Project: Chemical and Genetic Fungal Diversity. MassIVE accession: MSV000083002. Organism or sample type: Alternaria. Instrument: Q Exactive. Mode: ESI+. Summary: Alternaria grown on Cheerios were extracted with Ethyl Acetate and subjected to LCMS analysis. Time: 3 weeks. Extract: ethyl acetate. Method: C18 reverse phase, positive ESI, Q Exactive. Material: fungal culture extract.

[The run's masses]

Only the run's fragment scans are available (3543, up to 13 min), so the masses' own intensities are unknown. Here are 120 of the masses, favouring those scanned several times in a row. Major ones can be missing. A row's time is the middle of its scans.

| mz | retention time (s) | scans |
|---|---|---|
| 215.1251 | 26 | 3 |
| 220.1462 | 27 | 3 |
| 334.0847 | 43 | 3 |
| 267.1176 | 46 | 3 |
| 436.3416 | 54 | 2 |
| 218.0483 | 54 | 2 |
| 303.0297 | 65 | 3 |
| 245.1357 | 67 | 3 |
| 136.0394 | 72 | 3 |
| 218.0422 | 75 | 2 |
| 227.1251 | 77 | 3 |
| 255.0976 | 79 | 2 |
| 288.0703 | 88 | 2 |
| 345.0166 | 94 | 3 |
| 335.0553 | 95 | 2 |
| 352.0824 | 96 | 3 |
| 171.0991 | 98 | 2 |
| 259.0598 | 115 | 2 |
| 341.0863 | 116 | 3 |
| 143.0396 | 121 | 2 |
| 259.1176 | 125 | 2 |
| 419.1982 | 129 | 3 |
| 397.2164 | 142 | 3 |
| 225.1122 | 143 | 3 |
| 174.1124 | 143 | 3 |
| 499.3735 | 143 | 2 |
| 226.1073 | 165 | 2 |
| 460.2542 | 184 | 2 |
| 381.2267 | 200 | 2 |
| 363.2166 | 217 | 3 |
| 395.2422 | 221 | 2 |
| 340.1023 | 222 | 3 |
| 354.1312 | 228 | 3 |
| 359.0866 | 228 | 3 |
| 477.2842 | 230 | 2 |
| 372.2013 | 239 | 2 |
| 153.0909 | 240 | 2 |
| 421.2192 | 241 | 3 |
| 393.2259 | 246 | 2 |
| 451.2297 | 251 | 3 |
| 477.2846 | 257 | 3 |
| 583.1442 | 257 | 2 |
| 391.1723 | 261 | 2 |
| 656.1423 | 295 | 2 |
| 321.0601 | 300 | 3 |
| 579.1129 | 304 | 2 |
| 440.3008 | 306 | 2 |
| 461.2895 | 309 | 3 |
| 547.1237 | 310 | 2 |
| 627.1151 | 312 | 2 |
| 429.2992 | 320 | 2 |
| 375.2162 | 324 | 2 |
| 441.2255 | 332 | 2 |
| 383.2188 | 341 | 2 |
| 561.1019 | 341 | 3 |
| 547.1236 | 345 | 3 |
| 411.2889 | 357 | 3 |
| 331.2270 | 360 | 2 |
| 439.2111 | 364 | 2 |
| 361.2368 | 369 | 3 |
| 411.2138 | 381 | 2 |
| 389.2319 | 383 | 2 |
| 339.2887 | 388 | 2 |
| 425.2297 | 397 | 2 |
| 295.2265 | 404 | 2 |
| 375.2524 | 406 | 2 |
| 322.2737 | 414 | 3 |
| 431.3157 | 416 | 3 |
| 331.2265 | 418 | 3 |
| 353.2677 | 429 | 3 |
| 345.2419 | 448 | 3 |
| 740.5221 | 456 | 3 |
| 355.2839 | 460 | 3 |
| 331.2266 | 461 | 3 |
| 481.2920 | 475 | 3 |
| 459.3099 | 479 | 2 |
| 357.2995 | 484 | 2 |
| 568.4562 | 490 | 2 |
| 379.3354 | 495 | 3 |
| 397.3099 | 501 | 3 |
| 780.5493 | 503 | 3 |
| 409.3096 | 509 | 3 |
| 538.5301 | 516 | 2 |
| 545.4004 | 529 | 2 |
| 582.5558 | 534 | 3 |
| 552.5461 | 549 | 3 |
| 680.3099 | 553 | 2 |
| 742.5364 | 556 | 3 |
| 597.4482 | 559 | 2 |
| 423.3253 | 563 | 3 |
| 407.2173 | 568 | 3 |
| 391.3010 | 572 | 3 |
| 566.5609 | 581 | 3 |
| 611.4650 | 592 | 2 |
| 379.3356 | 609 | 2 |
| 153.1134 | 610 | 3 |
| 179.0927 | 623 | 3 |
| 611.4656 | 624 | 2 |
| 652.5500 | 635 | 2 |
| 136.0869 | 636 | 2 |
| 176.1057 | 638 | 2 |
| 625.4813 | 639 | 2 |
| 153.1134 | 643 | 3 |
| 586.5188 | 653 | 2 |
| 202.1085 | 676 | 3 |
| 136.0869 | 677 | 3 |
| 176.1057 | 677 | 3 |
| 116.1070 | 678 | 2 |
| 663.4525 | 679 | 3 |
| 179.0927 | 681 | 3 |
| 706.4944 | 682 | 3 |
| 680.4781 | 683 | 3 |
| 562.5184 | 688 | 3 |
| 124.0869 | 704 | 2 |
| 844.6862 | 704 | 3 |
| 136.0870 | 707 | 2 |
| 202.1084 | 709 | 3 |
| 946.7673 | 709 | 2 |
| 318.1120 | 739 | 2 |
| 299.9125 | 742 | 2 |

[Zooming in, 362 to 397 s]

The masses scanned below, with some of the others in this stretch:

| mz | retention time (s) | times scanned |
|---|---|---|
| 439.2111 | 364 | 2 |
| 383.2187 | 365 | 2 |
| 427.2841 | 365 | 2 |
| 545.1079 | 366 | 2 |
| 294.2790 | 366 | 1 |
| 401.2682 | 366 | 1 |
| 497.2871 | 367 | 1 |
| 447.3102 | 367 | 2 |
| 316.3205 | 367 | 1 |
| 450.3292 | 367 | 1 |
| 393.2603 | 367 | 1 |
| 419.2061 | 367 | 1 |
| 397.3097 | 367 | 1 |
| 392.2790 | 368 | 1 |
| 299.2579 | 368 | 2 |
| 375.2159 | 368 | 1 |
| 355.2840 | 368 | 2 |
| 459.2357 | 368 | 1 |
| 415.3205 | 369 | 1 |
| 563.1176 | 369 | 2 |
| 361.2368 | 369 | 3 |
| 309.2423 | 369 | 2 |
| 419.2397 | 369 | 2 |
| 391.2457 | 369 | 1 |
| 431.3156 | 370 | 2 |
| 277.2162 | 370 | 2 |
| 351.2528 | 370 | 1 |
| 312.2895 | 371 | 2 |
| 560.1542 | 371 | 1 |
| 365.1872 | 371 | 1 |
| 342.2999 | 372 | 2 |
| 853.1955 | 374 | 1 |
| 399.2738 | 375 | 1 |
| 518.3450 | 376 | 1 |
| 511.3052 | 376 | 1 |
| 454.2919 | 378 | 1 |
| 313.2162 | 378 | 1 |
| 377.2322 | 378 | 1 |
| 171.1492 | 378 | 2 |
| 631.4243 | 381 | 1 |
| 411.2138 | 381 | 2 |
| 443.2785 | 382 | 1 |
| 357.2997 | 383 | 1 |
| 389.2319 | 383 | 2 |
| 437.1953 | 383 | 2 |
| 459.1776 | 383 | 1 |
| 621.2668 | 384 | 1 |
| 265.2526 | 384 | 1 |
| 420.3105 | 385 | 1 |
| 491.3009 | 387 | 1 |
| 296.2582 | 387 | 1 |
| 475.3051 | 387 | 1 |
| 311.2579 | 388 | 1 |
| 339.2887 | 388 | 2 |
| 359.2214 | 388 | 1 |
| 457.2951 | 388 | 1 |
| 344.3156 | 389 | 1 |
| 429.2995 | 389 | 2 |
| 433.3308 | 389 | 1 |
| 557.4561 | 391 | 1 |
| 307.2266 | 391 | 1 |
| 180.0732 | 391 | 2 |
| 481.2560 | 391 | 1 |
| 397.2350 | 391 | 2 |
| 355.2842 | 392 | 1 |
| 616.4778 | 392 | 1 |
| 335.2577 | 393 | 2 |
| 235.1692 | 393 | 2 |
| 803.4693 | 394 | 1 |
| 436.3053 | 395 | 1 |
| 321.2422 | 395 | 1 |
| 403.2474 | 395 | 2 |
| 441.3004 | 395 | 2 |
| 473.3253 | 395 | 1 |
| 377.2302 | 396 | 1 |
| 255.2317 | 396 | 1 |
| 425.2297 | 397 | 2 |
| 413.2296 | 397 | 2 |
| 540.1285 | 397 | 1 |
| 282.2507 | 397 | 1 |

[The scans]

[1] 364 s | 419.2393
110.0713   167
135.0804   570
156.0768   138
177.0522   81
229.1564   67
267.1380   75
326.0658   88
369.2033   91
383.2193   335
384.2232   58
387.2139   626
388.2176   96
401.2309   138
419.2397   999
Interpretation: Ion C22H36NaO6+, likely [M+Na]+ of C22H36O6; structure open.
Peak assignments:
m/z 419.2397 precursor
m/z 401.2309 C22H34NaO5+
m/z 387.2139 C21H32NaO5+
m/z 229.1564 C14H22NaO+
m/z 177.0522 C8H10NaO3+
m/z 135.0804 C9H11O+

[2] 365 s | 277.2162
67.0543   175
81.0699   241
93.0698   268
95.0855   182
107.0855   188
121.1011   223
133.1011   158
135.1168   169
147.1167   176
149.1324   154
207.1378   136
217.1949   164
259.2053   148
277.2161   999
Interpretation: The ion is C18H29O2+.
Peak assignments:
m/z 277.2161 precursor
m/z 259.2053 C18H27O+
m/z 217.1949 C16H25+
m/z 207.1378 C13H19O2+
m/z 149.1324 C11H17+
m/z 147.1167 C11H15+
m/z 135.1168 C10H15+
m/z 133.1011 C10H13+
m/z 107.0855 C8H11+
m/z 95.0855 C7H11+
m/z 93.0698 C7H9+
m/z 81.0699 C6H9+
m/z 67.0543 C5H7+

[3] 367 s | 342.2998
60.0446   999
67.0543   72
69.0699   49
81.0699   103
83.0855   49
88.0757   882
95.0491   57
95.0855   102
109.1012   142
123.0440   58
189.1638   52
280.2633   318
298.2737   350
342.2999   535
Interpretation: Tentative composition C20H40NO3+.
Peak assignments:
m/z 342.2999 precursor
m/z 298.2737 C18H36NO2+
m/z 280.2633 C18H34NO+
m/z 123.0440 C7H7O2+
m/z 109.1012 C8H13+
m/z 95.0855 C7H11+
m/z 95.0491 C6H7O+
m/z 88.0757 C4H10NO+
m/z 83.0855 C6H11+
m/z 81.0699 C6H9+
m/z 69.0699 C5H9+
m/z 67.0543 C5H7+
m/z 60.0446 C2H6NO+

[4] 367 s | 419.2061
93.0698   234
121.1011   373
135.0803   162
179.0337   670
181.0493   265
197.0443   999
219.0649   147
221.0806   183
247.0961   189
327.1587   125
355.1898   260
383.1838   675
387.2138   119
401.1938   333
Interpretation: Ion C23H31O7+, likely [M+H]+ of C23H30O7; structure open.
Peak assignments:
m/z 383.1838 C23H27O5+
m/z 355.1898 C22H27O4+
m/z 327.1587 C20H23O4+
m/z 247.0961 C14H15O4+
m/z 221.0806 C12H13O4+
m/z 219.0649 C12H11O4+
m/z 197.0443 C9H9O5+
m/z 181.0493 C9H9O4+
m/z 179.0337 C9H7O4+
m/z 135.0803 C9H11O+
m/z 93.0698 C7H9+

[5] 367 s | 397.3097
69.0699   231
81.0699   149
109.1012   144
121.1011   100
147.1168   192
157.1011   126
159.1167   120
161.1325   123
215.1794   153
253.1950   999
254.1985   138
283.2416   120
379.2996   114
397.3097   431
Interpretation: The ion is C27H41O2+.
Peak assignments:
m/z 397.3097 precursor
m/z 379.2996 C27H39O+
m/z 283.2416 C21H31+
m/z 253.1950 C19H25+
m/z 215.1794 C16H23+
m/z 161.1325 C12H17+
m/z 159.1167 C12H15+
m/z 157.1011 C12H13+
m/z 147.1168 C11H15+
m/z 109.1012 C8H13+
m/z 81.0699 C6H9+
m/z 69.0699 C5H9+

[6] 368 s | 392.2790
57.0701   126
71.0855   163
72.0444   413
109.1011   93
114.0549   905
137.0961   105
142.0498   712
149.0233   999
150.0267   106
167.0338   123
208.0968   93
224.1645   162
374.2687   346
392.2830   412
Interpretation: Tentative composition C23H38NO4+.
Peak assignments:
m/z 392.2830 precursor
m/z 374.2687 C23H36NO3+
m/z 224.1645 C13H22NO2+
m/z 208.0968 C11H14NO3+
m/z 167.0338 C8H7O4+
m/z 149.0233 C8H5O3+
m/z 142.0498 C6H8NO3+
m/z 137.0961 C9H13O+
m/z 114.0549 C5H8NO2+
m/z 109.1011 C8H13+
m/z 72.0444 C3H6NO+
m/z 71.0855 C5H11+
m/z 57.0701 C4H9+

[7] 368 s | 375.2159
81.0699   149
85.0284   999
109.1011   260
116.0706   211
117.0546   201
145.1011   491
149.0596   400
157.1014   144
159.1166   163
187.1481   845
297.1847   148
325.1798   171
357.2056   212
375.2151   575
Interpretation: The ion is C22H31O5+.
Peak assignments:
m/z 375.2151 precursor
m/z 357.2056 C22H29O4+
m/z 325.1798 C21H25O3+
m/z 297.1847 C20H25O2+
m/z 187.1481 C14H19+
m/z 159.1166 C12H15+
m/z 157.1014 C12H13+
m/z 149.0596 C9H9O2+
m/z 145.1011 C11H13+
m/z 117.0546 C5H9O3+
m/z 109.1011 C8H13+
m/z 85.0284 C4H5O2+
m/z 81.0699 C6H9+

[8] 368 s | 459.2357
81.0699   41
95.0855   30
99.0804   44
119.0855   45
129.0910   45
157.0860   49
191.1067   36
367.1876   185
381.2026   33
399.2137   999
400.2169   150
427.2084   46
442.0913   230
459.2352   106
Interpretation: Ion C24H36NaO7+, likely [M+Na]+ of C24H36O7; structure open.
Peak assignments:
m/z 459.2352 precursor
m/z 427.2084 C23H32NaO6+
m/z 399.2137 C22H32NaO5+
m/z 367.1876 C21H28NaO4+
m/z 157.0860 C8H13O3+
m/z 129.0910 C7H13O2+
m/z 119.0855 C9H11+
m/z 99.0804 C6H11O+
m/z 81.0699 C6H9+

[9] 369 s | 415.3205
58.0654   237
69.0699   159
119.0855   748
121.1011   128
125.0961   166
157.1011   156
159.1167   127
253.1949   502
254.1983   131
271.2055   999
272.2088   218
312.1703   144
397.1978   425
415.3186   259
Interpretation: [M+H]+ of C27H42O3; probably diosgenin, CC1CCC2(OC1)OC1CC3C4CC=C5CC(O)CCC5(C)C4CCC3(C)C1C2C or a near isomer.
Chance of each structure for C27H42O3 [M+H]+:
diosgenin, CC1CCC2(OC1)OC1CC3C4CC=C5CC(O)CCC5(C)C4CCC3(C)C1C2C 22%
CC1CCC2(OC1)OC1CC3C4CC(O)C5CC=CCC5(C)C4CCC3(C)C1C2C 7%
Pseudodiosgenin, CC1=C(CCC(C)CO)OC2CC3C4CC=C5CC(O)CCC5(C)C4CCC3(C)C12 4%
something else 67%
Peak assignments:
m/z 415.3186 precursor
m/z 271.2055 C19H27O+
m/z 253.1949 C19H25+
m/z 159.1167 C12H15+
m/z 157.1011 C12H13+
m/z 125.0961 C8H13O+
m/z 119.0855 C9H11+
m/z 69.0699 C5H9+

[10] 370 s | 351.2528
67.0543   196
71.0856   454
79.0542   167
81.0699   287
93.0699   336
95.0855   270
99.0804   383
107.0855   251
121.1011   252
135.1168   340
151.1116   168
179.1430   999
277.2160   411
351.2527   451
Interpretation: The ion is C21H35O4+.
Peak assignments:
m/z 351.2527 precursor
m/z 277.2160 C18H29O2+
m/z 179.1430 C12H19O+
m/z 151.1116 C10H15O+
m/z 135.1168 C10H15+
m/z 107.0855 C8H11+
m/z 99.0804 C6H11O+
m/z 95.0855 C7H11+
m/z 93.0699 C7H9+
m/z 81.0699 C6H9+
m/z 79.0542 C6H7+
m/z 71.0856 C5H11+
m/z 67.0543 C5H7+

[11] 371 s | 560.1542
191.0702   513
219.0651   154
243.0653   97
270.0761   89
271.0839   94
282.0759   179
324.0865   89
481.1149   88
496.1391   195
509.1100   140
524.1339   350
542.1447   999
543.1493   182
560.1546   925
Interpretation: The ion is C30H26NO10+.
Peak assignments:
m/z 560.1546 precursor
m/z 542.1447 C30H24NO9+
m/z 524.1339 C30H22NO8+
m/z 509.1100 C29H19NO8+•
m/z 496.1391 C29H22NO7+
m/z 324.0865 C18H14NO5+
m/z 282.0759 C16H12NO4+
m/z 270.0761 C15H12NO4+
m/z 243.0653 C14H11O4+
m/z 219.0651 C12H11O4+
m/z 191.0702 C11H11O3+

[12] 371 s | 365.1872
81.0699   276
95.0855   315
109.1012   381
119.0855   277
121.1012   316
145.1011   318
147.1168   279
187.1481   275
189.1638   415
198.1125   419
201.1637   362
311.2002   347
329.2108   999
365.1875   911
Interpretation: Neutral losses: HCl to 329.2108. By mass alone: 147.1168 C11H15+, 145.1011 C11H13+, 119.0855 C9H11+, 109.1012 C8H13+, 95.0855 C7H11+, 81.0699 C6H9+. No formula scored well. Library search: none.

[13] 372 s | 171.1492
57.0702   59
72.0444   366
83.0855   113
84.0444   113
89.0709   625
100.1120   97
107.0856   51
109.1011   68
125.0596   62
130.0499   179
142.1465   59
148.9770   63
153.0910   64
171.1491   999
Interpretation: Ion C9H19N2O+, likely [M+H]+ of C9H18N2O; structure open.
Chance of each structure for C9H18N2O [M+H]+:
3-Cyclohexyl-1,1-dimethylurea, CN(C)C(=O)NC1CCCCC1 14%
something else 86%
Peak assignments:
m/z 171.1491 precursor
m/z 109.1011 C8H13+
m/z 107.0856 C8H11+
m/z 100.1120 C6H14N+
m/z 89.0709 C3H9N2O+
m/z 84.0444 C4H6NO+
m/z 83.0855 C6H11+
m/z 72.0444 C3H6NO+
m/z 57.0702 C4H9+

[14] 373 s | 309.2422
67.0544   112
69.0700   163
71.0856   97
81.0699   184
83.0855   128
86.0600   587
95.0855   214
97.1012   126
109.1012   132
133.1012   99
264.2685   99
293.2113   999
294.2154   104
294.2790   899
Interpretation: The ion is C19H33O3+.
Peak assignments:
m/z 293.2113 C18H29O3+
m/z 133.1012 C10H13+
m/z 109.1012 C8H13+
m/z 97.1012 C7H13+
m/z 95.0855 C7H11+
m/z 83.0855 C6H11+
m/z 81.0699 C6H9+
m/z 71.0856 C5H11+
m/z 69.0700 C5H9+
m/z 67.0544 C5H7+

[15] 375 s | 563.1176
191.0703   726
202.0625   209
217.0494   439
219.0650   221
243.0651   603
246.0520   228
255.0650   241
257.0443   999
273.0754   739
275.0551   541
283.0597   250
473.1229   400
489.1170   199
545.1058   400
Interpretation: Ion C29H23O12+, likely [M+H]+ of C29H22O12; structure open.
Peak assignments:
m/z 545.1058 C29H21O11+
m/z 489.1170 C27H21O9+
m/z 473.1229 C27H21O8+
m/z 283.0597 C16H11O5+
m/z 275.0551 C14H11O6+
m/z 273.0754 C15H13O5+
m/z 257.0443 C14H9O5+
m/z 255.0650 C15H11O4+
m/z 246.0520 C13H10O5+•
m/z 243.0651 C14H11O4+
m/z 219.0650 C12H11O4+
m/z 217.0494 C12H9O4+
m/z 202.0625 C12H10O3+•
m/z 191.0703 C11H11O3+

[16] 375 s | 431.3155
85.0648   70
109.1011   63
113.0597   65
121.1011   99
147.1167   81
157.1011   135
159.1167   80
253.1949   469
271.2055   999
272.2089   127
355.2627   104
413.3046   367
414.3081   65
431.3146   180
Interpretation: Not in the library, but it fragments like diosgenin (CC1CCC2(OC1)OC1CC3C4CC=C5CC(O)CCC5(C)C4CCC3(C)C1C2C) offset by +15.9949 = +O. So [M+H]+ of C27H42O4. Suggests an extra oxygen (hydroxylated or oxidized form). The scaffold is a hypothesis.
Peak assignments:
m/z 431.3146 precursor
m/z 271.2055 C19H27O+
m/z 253.1949 C19H25+
m/z 159.1167 C12H15+
m/z 157.1011 C12H13+
m/z 147.1167 C11H15+
m/z 109.1011 C8H13+

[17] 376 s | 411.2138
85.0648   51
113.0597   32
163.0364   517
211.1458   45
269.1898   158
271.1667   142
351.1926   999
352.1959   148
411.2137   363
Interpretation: Ion C23H32NaO5+, likely [M+Na]+ of C23H32O5; structure open.
Peak assignments:
m/z 411.2137 precursor
m/z 351.1926 C21H28NaO3+
m/z 271.1667 C16H24NaO2+
m/z 269.1898 C19H25O+
m/z 163.0364 C7H8NaO3+
m/z 85.0648 C5H9O+

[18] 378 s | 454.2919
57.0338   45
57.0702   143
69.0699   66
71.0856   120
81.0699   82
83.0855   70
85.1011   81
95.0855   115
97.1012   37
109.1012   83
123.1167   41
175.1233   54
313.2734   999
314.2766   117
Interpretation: Fragments are those of a lysophosphatidylethanolamine. Mass fits LPE 16:0, C21H44NO7P, as [M+H]+. Branching and the place of the chain on the backbone are not determined.
Peak assignments:
m/z 313.2734 C19H37O3+
m/z 123.1167 C9H15+
m/z 109.1012 C8H13+
m/z 95.0855 C7H11+
m/z 85.1011 C6H13+
m/z 83.0855 C6H11+
m/z 81.0699 C6H9+
m/z 71.0856 C5H11+
m/z 69.0699 C5H9+
m/z 57.0702 C4H9+
m/z 57.0338 C3H5O+

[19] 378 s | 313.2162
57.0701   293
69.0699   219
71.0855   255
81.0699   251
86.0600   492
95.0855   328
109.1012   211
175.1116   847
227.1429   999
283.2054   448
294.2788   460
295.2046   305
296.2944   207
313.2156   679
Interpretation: The ion is C21H29O2+.
Peak assignments:
m/z 313.2156 precursor
m/z 295.2046 C21H27O+
m/z 283.2054 C20H27O+
m/z 227.1429 C16H19O+
m/z 175.1116 C12H15O+
m/z 109.1012 C8H13+
m/z 95.0855 C7H11+
m/z 81.0699 C6H9+
m/z 71.0855 C5H11+
m/z 69.0699 C5H9+
m/z 57.0701 C4H9+

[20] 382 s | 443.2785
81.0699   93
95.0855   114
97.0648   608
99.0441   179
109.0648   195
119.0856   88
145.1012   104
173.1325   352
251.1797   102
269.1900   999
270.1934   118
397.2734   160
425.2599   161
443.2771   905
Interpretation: The ion is C27H39O5+.
Peak assignments:
m/z 443.2771 precursor
m/z 397.2734 C26H37O3+
m/z 269.1900 C19H25O+
m/z 251.1797 C19H23+
m/z 173.1325 C13H17+
m/z 145.1012 C11H13+
m/z 119.0856 C9H11+
m/z 109.0648 C7H9O+
m/z 99.0441 C5H7O2+
m/z 97.0648 C6H9O+
m/z 95.0855 C7H11+
m/z 81.0699 C6H9+

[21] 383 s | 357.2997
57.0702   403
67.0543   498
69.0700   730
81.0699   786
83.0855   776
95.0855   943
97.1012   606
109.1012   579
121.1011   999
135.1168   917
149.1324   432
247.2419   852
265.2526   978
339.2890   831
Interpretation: [M+H]+ of MG 18:1, C21H40O4; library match, given at the level the spectrum supports. Double-bond position and branching are not determined.
Peak assignments:
m/z 339.2890 C21H39O3+
m/z 265.2526 C18H33O+
m/z 247.2419 C18H31+
m/z 149.1324 C11H17+
m/z 135.1168 C10H15+
m/z 109.1012 C8H13+
m/z 97.1012 C7H13+
m/z 95.0855 C7H11+
m/z 83.0855 C6H11+
m/z 81.0699 C6H9+
m/z 69.0700 C5H9+
m/z 67.0543 C5H7+
m/z 57.0702 C4H9+

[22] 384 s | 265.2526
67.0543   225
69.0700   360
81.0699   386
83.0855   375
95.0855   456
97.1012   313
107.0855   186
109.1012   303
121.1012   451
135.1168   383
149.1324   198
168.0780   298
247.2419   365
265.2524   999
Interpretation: The ion is C18H33O+. Class: Fatty Acyls.
Peak assignments:
m/z 265.2524 precursor
m/z 247.2419 C18H31+
m/z 149.1324 C11H17+
m/z 135.1168 C10H15+
m/z 109.1012 C8H13+
m/z 107.0855 C8H11+
m/z 97.1012 C7H13+
m/z 95.0855 C7H11+
m/z 83.0855 C6H11+
m/z 81.0699 C6H9+
m/z 69.0700 C5H9+
m/z 67.0543 C5H7+

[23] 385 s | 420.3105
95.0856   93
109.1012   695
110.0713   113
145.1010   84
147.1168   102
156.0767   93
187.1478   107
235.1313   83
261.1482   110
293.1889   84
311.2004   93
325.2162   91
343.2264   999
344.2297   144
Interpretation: Ion C25H42NO4+, likely [M+NH4]+ of C25H38O4; structure open.
Peak assignments:
m/z 343.2264 C22H31O3+
m/z 325.2162 C22H29O2+
m/z 261.1482 C16H21O3+
m/z 187.1478 C14H19+
m/z 147.1168 C11H15+
m/z 145.1010 C11H13+
m/z 109.1012 C8H13+
m/z 95.0856 C7H11+

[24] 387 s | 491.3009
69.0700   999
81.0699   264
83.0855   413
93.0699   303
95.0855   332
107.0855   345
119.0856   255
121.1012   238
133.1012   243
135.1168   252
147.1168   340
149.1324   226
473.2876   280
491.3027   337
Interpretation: The ion is C28H43O7+.
Peak assignments:
m/z 491.3027 precursor
m/z 149.1324 C11H17+
m/z 147.1168 C11H15+
m/z 135.1168 C10H15+
m/z 133.1012 C10H13+
m/z 119.0856 C9H11+
m/z 107.0855 C8H11+
m/z 95.0855 C7H11+
m/z 93.0699 C7H9+
m/z 83.0855 C6H11+
m/z 81.0699 C6H9+
m/z 69.0700 C5H9+

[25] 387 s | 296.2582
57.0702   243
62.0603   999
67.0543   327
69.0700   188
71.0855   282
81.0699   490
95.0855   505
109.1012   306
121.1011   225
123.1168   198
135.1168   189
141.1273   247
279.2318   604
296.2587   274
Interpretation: N-acylethanolamine; NAE 16:2; C18H33NO2; [M+H]+.
Peak assignments:
m/z 296.2587 precursor
m/z 279.2318 C18H31O2+
m/z 141.1273 C9H17O+
m/z 135.1168 C10H15+
m/z 123.1168 C9H15+
m/z 109.1012 C8H13+
m/z 95.0855 C7H11+
m/z 81.0699 C6H9+
m/z 71.0855 C5H11+
m/z 69.0700 C5H9+
m/z 67.0543 C5H7+
m/z 62.0603 C2H8NO+
m/z 57.0702 C4H9+

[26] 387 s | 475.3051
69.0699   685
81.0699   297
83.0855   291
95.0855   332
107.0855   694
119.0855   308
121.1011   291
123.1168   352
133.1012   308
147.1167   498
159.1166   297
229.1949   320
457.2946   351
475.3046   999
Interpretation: The ion is C28H43O6+.
Peak assignments:
m/z 475.3046 precursor
m/z 457.2946 C28H41O5+
m/z 229.1949 C17H25+
m/z 159.1166 C12H15+
m/z 147.1167 C11H15+
m/z 133.1012 C10H13+
m/z 123.1168 C9H15+
m/z 119.0855 C9H11+
m/z 107.0855 C8H11+
m/z 95.0855 C7H11+
m/z 83.0855 C6H11+
m/z 81.0699 C6H9+
m/z 69.0699 C5H9+

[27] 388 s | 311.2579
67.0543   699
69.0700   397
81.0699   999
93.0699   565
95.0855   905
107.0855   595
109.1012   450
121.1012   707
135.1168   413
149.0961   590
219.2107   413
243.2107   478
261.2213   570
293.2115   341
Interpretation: The ion is C19H35O3+.
Peak assignments:
m/z 261.2213 C18H29O+
m/z 243.2107 C18H27+
m/z 219.2107 C16H27+
m/z 149.0961 C10H13O+
m/z 135.1168 C10H15+
m/z 109.1012 C8H13+
m/z 107.0855 C8H11+
m/z 95.0855 C7H11+
m/z 93.0699 C7H9+
m/z 81.0699 C6H9+
m/z 69.0700 C5H9+
m/z 67.0543 C5H7+

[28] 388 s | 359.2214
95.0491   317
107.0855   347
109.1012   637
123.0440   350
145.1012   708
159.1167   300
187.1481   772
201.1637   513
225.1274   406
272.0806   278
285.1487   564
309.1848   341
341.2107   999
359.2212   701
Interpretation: The ion is C22H31O4+. Class: Prenol lipids.
Peak assignments:
m/z 359.2212 precursor
m/z 341.2107 C22H29O3+
m/z 309.1848 C21H25O2+
m/z 285.1487 C18H21O3+
m/z 225.1274 C16H17O+
m/z 201.1637 C15H21+
m/z 187.1481 C14H19+
m/z 159.1167 C12H15+
m/z 145.1012 C11H13+
m/z 123.0440 C7H7O2+
m/z 109.1012 C8H13+
m/z 107.0855 C8H11+
m/z 95.0491 C6H7O+

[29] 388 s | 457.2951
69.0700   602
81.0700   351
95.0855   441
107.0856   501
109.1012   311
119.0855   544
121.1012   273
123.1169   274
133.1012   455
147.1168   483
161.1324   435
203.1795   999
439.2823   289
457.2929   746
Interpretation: The ion is C28H41O5+.
Peak assignments:
m/z 457.2929 precursor
m/z 203.1795 C15H23+
m/z 161.1324 C12H17+
m/z 147.1168 C11H15+
m/z 133.1012 C10H13+
m/z 123.1169 C9H15+
m/z 119.0855 C9H11+
m/z 109.1012 C8H13+
m/z 107.0856 C8H11+
m/z 95.0855 C7H11+
m/z 81.0700 C6H9+
m/z 69.0700 C5H9+

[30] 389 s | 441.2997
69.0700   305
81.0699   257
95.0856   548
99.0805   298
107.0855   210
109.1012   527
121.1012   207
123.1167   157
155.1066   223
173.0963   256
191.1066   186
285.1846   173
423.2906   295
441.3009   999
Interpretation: The ion is C28H41O4+. Class: Steroids and steroid derivatives.
Peak assignments:
m/z 441.3009 precursor
m/z 423.2906 C28H39O3+
m/z 285.1846 C19H25O2+
m/z 191.1066 C12H15O2+
m/z 173.0963 C12H13O+
m/z 155.1066 C9H15O2+
m/z 123.1167 C9H15+
m/z 109.1012 C8H13+
m/z 107.0855 C8H11+
m/z 99.0805 C6H11O+
m/z 95.0856 C7H11+
m/z 81.0699 C6H9+
m/z 69.0700 C5H9+

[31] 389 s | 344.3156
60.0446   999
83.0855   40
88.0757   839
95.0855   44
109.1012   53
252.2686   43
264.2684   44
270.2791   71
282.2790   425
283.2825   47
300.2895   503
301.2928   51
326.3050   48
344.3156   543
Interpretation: Ion C20H42NO3+, likely [M+H]+ of C20H41NO3; structure open.
Chance of each structure for C20H41NO3 [M+H]+:
4-(hydroxymethyl)-2-methyl-6-tetradecyl-1,3-oxazinan-5-ol, CCCCCCCCCCCCCCC1OC(C)NC(CO)C1O 39%
something else 61%
Peak assignments:
m/z 344.3156 precursor
m/z 326.3050 C20H40NO2+
m/z 300.2895 C18H38NO2+
m/z 282.2790 C18H36NO+
m/z 270.2791 C17H36NO+
m/z 264.2684 C18H34N+
m/z 252.2686 C17H34N+
m/z 109.1012 C8H13+
m/z 95.0855 C7H11+
m/z 88.0757 C4H10NO+
m/z 60.0446 C2H6NO+

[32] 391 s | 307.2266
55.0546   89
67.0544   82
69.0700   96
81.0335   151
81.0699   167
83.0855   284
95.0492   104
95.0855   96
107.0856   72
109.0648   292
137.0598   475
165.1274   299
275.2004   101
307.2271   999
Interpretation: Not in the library, but it fragments like FA 18:4 offset by +30.0106 = +CH2O. Ion C19H31O3+, neutral C19H30O3. The link is tentative.
Peak assignments:
m/z 307.2271 precursor
m/z 165.1274 C11H17O+
m/z 109.0648 C7H9O+
m/z 107.0856 C8H11+
m/z 95.0855 C7H11+
m/z 95.0492 C6H7O+
m/z 83.0855 C6H11+
m/z 81.0699 C6H9+
m/z 81.0335 C5H5O+
m/z 69.0700 C5H9+
m/z 67.0544 C5H7+
m/z 55.0546 C4H7+

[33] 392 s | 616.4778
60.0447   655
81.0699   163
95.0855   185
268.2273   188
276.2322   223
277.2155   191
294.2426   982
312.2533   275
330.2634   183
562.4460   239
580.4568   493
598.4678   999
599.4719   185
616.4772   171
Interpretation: Tentative composition C34H66NO8+.
Peak assignments:
m/z 616.4772 precursor
m/z 598.4678 C34H64NO7+
m/z 580.4568 C34H62NO6+
m/z 562.4460 C34H60NO5+
m/z 330.2634 C18H36NO4+
m/z 312.2533 C18H34NO3+
m/z 294.2426 C18H32NO2+
m/z 277.2155 C18H29O2+
m/z 276.2322 C18H30NO+
m/z 268.2273 C16H30NO2+
m/z 95.0855 C7H11+
m/z 81.0699 C6H9+
m/z 60.0447 C2H6NO+

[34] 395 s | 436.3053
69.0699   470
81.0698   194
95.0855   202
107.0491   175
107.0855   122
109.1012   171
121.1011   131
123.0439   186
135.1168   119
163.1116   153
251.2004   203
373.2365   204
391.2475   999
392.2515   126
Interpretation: Tentative composition C25H42NO5+.
Peak assignments:
m/z 391.2475 C23H35O5+
m/z 373.2365 C23H33O4+
m/z 251.2004 C16H27O2+
m/z 163.1116 C11H15O+
m/z 135.1168 C10H15+
m/z 123.0439 C7H7O2+
m/z 109.1012 C8H13+
m/z 107.0855 C8H11+
m/z 107.0491 C7H7O+
m/z 95.0855 C7H11+
m/z 81.0698 C6H9+
m/z 69.0699 C5H9+

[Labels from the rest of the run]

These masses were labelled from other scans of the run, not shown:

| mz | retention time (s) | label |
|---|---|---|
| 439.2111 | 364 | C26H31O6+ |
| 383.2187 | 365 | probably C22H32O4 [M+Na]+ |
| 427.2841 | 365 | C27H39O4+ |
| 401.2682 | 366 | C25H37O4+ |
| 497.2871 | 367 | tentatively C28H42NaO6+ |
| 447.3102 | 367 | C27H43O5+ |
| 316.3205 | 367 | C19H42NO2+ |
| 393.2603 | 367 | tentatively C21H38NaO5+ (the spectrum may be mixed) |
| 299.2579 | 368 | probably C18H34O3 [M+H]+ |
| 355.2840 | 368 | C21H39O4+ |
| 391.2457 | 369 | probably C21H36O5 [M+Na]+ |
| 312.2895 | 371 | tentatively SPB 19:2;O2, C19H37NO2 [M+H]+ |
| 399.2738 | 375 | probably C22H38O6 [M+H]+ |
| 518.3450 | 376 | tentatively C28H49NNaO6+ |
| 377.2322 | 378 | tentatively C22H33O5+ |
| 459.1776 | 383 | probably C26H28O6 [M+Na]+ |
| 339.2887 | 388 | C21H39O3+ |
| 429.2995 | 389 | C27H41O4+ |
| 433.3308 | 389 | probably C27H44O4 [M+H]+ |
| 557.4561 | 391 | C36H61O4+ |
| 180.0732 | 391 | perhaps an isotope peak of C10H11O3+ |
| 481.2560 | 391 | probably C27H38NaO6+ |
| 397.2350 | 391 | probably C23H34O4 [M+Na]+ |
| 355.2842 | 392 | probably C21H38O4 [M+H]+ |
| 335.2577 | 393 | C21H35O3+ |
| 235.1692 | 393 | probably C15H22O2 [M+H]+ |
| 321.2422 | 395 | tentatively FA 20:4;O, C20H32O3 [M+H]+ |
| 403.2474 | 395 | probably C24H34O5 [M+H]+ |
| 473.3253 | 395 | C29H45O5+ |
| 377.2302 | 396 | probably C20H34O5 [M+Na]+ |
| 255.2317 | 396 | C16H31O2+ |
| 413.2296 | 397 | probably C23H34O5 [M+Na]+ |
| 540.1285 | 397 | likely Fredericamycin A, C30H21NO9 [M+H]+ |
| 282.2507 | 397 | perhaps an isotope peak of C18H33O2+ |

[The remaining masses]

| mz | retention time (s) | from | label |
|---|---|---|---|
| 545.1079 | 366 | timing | probably [M+H-H2O]+ of the molecule that gives 563.1176 (C29H22O12) |
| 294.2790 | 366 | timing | probably [M+H-H2O]+ of the molecule that gives 312.2895 (tentatively SPB 19:2;O2) |
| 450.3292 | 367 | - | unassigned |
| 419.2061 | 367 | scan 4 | probably C23H30O7 [M+H]+ |
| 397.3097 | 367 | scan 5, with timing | probably [M+H-H2O]+ of the molecule that gives 415.3205 (likely diosgenin or an isomer) |
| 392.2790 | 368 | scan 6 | tentatively C23H38NO4+ |
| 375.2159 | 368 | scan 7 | C22H31O5+ |
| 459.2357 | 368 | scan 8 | probably C24H36O7 [M+Na]+ |
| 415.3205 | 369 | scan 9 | likely diosgenin or an isomer, C27H42O3 [M+H]+ |
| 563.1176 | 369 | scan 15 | probably C29H22O12 [M+H]+ |
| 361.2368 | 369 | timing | probably [M+H]+ of the molecule that gives 383.2187 (C22H32O4) |
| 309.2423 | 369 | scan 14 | C19H33O3+ |
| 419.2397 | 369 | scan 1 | probably C22H36O6 [M+Na]+ |
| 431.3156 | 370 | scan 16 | probably C27H42O4 [M+H]+ |
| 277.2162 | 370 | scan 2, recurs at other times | C18H29O2+ (perhaps background, or a peak's tail) |
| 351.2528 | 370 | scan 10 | C21H35O4+ |
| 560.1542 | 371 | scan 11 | C30H26NO10+ |
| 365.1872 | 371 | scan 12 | unassigned |
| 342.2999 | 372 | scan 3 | tentatively C20H40NO3+ |
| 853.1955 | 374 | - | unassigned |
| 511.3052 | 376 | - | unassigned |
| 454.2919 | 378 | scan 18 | LPE 16:0, C21H44NO7P [M+H]+ |
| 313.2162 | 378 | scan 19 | C21H29O2+ |
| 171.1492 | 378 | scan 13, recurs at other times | probably C9H18N2O [M+H]+ (perhaps background, or a peak's tail) |
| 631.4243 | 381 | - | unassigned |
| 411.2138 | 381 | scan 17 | probably C23H32O5 [M+Na]+ |
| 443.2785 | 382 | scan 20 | C27H39O5+ |
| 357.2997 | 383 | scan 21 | putatively MG 18:1, C21H40O4 [M+H]+ |
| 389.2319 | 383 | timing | probably [M+H]+ of the molecule that gives 411.2138 (C23H32O5) |
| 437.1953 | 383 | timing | probably [M+H]+ of the molecule that gives 459.1776 (C26H28O6) |
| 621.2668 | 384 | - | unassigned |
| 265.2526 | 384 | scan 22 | C18H33O+ |
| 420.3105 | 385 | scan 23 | probably C25H38O4 [M+NH4]+ |
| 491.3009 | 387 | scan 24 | C28H43O7+ |
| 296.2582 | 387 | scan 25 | NAE 16:2, C18H33NO2 [M+H]+ |
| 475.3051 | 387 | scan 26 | C28H43O6+ |
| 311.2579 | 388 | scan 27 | C19H35O3+ |
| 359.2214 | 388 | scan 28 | C22H31O4+ |
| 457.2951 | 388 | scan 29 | C28H41O5+ |
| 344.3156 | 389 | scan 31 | probably C20H41NO3 [M+H]+ |
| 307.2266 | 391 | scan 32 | C19H31O3+ |
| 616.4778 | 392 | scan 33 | tentatively C34H66NO8+ |
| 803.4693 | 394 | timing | probably [2M+Na]+ of the molecule that gives 413.2296 (C23H34O5) |
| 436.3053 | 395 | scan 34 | tentatively C25H42NO5+ |
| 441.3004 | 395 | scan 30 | C28H41O4+ |
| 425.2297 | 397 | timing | probably [M+Na]+ of the molecule that gives 403.2474 (C24H34O5) |

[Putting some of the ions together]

- At 365 s, 2 masses probably come from one molecule, C22H32O4: 383.2187 [M+Na]+ and 361.2368 [M+H]+.
- At 369 s, 2 masses probably come from one molecule, likely diosgenin or an isomer (C27H42O3): 415.3205 [M+H]+ and 397.3097 [M+H-H2O]+.
- At 369 s, 2 masses probably come from one molecule, C29H22O12: 563.1176 [M+H]+ and 545.1079 [M+H-H2O]+.
- At 371 s, 2 masses probably come from one molecule, tentatively SPB 19:2;O2 (C19H37NO2): 312.2895 [M+H]+ and 294.2790 [M+H-H2O]+.
- At 381 s, 2 masses probably come from one molecule, C23H32O5: 411.2138 [M+Na]+ and 389.2319 [M+H]+.
- At 383 s, 2 masses probably come from one molecule, C26H28O6: 459.1776 [M+Na]+ and 437.1953 [M+H]+.
- At 395 s, 2 masses probably come from one molecule, C24H34O5: 403.2474 [M+H]+ and 425.2297 [M+Na]+.
- At 397 s, 2 masses probably come from one molecule, C23H34O5: 413.2296 [M+Na]+ and 803.4693 [2M+Na]+.